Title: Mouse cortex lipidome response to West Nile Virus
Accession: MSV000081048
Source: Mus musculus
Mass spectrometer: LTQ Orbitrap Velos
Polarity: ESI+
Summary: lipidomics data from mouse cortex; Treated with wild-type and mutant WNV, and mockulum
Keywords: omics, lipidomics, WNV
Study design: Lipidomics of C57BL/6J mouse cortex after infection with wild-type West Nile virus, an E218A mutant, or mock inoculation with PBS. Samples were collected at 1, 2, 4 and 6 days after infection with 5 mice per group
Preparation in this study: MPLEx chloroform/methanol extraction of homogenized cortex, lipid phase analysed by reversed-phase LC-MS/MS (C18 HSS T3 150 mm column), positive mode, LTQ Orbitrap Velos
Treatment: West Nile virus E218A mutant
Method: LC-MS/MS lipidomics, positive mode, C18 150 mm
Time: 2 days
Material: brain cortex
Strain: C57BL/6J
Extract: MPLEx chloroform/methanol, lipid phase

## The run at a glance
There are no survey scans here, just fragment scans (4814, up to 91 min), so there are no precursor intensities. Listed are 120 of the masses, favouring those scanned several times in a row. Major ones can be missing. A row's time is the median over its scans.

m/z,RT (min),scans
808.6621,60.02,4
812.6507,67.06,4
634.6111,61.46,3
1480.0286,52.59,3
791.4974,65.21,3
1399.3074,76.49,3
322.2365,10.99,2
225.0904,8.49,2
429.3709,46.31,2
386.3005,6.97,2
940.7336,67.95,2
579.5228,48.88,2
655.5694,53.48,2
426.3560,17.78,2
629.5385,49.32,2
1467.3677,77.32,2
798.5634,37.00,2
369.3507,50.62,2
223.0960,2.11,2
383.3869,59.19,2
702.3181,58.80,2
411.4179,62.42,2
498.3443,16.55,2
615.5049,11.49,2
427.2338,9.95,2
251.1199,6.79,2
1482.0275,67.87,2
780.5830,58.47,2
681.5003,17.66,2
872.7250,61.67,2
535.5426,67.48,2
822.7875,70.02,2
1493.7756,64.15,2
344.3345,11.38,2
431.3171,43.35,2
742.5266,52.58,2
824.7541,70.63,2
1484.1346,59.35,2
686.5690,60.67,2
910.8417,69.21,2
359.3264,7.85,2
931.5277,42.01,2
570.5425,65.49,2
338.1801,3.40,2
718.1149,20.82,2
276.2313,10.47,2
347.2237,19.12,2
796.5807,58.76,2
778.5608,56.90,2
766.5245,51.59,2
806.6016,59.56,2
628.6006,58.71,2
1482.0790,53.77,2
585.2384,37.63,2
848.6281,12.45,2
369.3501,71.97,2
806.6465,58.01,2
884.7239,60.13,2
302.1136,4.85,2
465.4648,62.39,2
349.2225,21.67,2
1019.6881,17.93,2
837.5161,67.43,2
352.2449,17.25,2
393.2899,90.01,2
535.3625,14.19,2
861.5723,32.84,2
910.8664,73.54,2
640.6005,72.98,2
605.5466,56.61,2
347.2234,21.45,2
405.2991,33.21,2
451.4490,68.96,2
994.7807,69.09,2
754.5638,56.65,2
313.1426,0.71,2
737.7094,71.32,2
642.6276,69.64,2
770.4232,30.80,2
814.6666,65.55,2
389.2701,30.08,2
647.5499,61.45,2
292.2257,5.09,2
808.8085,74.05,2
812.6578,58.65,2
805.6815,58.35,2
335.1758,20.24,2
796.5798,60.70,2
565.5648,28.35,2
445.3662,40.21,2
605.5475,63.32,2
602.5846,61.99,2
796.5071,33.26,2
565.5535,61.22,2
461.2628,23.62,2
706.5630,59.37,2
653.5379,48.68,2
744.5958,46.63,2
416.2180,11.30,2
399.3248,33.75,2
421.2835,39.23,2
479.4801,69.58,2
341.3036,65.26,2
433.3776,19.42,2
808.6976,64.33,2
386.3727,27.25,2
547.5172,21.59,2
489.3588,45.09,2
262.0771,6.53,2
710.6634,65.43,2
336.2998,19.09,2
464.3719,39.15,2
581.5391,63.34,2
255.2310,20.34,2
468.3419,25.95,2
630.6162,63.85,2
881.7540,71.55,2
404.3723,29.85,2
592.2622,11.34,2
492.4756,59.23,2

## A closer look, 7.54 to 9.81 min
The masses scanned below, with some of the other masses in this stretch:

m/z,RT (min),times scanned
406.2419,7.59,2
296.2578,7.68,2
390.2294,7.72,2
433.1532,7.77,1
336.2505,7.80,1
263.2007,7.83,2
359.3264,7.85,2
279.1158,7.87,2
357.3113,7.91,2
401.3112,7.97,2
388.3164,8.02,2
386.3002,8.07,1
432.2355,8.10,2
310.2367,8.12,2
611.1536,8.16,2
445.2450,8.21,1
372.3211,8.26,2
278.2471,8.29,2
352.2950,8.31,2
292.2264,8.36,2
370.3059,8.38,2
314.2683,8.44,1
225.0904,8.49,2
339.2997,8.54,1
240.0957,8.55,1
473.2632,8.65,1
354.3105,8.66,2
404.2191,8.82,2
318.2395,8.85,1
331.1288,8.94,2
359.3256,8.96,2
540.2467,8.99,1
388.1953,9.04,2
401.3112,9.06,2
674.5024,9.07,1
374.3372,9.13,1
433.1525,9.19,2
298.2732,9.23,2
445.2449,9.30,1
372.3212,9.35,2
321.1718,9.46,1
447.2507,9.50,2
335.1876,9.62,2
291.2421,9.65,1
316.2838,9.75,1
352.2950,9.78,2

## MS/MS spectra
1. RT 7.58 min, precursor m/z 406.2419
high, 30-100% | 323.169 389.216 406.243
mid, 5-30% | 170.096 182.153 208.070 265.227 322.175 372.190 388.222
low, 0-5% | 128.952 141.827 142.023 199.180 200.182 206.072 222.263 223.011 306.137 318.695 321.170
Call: Neutral losses: NH3 to 389.216. By mass alone: 170.096 C12H12N+.

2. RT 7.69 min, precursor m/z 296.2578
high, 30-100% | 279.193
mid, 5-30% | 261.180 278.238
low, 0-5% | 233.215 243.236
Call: Tentative composition C18H34NO2+. This ion alone may not settle the call. Much of the strong signal is not assigned to this ion.

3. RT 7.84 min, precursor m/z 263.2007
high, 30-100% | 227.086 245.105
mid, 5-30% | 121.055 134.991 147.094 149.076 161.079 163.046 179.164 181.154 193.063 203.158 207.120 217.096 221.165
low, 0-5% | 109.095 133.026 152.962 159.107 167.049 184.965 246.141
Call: Ion formula C17H27O2+; adduct and structure open. A better scan would help confirm this. Much of the strong signal is not assigned to this ion.

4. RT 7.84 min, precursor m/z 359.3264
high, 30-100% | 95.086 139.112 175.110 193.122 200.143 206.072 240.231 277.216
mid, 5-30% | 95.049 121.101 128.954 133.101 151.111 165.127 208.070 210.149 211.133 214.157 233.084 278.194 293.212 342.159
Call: By mass alone: 133.101 C10H13+, 121.101 C9H13+, 95.086 C7H11+, 95.049 C6H7O+.

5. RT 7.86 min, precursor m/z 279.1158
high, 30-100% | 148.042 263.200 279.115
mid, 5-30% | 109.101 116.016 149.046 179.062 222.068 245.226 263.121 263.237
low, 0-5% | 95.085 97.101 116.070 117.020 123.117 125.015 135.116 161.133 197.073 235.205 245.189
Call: By mass alone: 161.133 C12H17+, 135.116 C10H15+, 123.117 C9H15+, 116.070 C5H10NO2+, 109.101 C8H13+, 97.101 C7H13+, 95.085 C7H11+.

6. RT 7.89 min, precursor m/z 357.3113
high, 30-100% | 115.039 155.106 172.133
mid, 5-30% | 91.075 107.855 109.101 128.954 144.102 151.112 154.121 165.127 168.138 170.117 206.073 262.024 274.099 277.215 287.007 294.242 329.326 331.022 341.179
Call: By mass alone: 151.112 C10H15O+, 115.039 C5H7O3+, 109.101 C8H13+, 91.075 C4H11O2+.

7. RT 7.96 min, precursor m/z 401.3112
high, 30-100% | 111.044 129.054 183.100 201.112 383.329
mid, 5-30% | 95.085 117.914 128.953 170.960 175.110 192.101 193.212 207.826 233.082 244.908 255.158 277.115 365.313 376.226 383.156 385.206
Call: By mass alone: 111.044 C6H7O2+, 95.085 C7H11+.

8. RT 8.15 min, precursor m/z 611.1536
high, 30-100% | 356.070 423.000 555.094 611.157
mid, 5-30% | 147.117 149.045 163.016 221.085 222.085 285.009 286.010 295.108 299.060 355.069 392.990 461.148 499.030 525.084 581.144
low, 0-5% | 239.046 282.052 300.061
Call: Neutral losses: C4H8 to 555.094. By mass alone: 147.117 C11H15+.

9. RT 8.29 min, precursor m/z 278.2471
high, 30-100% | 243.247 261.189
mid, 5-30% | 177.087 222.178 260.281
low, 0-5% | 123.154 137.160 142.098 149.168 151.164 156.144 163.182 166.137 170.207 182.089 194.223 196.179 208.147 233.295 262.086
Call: Tentative composition C18H32NO+. This ion alone may not settle the call. Much of the strong signal is not assigned to this ion.

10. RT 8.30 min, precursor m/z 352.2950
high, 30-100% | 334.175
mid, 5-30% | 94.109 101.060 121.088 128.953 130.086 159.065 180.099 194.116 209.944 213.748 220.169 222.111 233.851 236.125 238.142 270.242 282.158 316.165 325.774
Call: By mass alone: 130.086 C6H12NO2+, 101.060 C5H9O2+.

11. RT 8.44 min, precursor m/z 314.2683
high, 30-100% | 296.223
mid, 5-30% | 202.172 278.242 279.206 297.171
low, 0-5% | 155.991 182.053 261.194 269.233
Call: Ion formula C18H36NO3+; adduct and structure open. A better scan would help confirm this. Much of the strong signal is not assigned to this ion.

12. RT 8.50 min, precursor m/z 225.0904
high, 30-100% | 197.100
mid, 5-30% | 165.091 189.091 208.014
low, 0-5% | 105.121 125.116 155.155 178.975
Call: Tentative composition C15H13O2+. Much of the strong signal is not assigned to this ion.

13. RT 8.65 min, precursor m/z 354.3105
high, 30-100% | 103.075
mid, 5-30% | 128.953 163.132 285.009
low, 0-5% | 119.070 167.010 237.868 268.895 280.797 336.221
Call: Likely siloxane background ion. A better scan would help confirm this. Estimated probability 0.93.

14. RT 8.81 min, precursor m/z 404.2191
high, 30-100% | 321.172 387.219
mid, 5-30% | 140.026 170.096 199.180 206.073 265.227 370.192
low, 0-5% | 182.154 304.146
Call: By mass alone: 170.096 C12H12N+. Ranked ion formulas (unconfirmed): C18H34N3O5S+, score 0.14.

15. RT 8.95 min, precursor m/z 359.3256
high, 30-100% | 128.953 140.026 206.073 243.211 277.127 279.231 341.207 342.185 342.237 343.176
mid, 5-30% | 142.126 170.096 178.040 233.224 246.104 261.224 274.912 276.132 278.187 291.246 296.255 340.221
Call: Not annotated.

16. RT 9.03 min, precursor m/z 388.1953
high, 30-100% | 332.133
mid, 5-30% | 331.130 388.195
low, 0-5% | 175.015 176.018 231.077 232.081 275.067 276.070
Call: Neutral losses: C4H8 to 332.133. Ranked ion formulas (unconfirmed): C18H30NO8+, score 0.40.

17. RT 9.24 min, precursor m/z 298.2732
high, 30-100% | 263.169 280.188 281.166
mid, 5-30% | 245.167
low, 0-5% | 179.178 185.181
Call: Tentative composition C18H36NO2+. A better scan would help confirm this. Much of the strong signal is not assigned to this ion.

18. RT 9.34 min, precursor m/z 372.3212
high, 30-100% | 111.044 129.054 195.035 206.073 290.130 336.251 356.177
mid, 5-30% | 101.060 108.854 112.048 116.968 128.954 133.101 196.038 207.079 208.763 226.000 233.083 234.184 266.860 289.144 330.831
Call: By mass alone: 133.101 C10H13+, 101.060 C5H9O2+.

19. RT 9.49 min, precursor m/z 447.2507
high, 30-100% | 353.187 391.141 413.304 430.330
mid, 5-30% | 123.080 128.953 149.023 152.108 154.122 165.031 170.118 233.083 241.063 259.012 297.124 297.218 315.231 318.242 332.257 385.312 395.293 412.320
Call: By mass alone: 170.118 C9H16NO2+, 152.108 C9H14NO+.

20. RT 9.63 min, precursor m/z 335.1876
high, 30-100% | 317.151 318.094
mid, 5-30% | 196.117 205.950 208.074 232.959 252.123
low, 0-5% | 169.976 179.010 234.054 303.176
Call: Ion formula C19H28ClN2O+; adduct and structure open. A better scan would help confirm this. Much of the strong signal is not assigned to this ion.

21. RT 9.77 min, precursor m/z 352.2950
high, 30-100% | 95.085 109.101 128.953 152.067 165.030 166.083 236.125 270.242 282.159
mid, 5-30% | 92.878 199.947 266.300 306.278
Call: By mass alone: 109.101 C8H13+, 95.085 C7H11+.

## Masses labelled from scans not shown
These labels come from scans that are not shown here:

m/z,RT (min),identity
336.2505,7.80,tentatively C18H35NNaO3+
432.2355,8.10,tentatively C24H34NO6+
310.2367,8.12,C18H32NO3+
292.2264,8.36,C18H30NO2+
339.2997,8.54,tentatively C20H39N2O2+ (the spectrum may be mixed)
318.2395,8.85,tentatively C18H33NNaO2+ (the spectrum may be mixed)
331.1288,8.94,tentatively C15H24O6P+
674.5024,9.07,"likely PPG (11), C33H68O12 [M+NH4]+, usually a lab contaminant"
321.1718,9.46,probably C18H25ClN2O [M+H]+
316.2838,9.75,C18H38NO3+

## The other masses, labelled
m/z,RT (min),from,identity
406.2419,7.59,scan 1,unassigned
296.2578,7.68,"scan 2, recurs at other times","tentatively C18H34NO2+ (the spectrum may be mixed) (perhaps background, or a peak's tail)"
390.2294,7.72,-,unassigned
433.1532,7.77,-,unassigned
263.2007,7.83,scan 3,probably C17H27O2+ (the spectrum may be mixed)
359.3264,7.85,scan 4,unassigned
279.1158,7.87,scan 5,unassigned
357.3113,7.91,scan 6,unassigned
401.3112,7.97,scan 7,unassigned
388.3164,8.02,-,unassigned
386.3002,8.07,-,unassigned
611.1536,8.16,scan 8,unassigned
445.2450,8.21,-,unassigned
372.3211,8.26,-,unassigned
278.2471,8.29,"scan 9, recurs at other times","tentatively C18H32NO+ (the spectrum may be mixed) (perhaps background, or a peak's tail)"
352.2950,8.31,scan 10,unassigned
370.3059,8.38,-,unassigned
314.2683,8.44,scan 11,probably C18H36NO3+ (the spectrum may be mixed)
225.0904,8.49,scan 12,tentatively C15H13O2+ (the spectrum may be mixed)
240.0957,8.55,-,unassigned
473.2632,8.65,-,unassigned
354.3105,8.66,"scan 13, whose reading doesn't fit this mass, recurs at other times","unassigned (perhaps background, or a peak's tail)"
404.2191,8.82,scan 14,unassigned
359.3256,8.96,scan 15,unassigned
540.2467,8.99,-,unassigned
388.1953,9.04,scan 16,unassigned
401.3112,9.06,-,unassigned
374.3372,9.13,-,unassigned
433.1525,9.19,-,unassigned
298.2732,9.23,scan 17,tentatively C18H36NO2+ (the spectrum may be mixed)
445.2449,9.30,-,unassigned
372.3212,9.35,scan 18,unassigned
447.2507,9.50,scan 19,unassigned
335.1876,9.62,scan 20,probably C19H28ClN2O+ (the spectrum may be mixed)
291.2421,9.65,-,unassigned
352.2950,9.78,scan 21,unassigned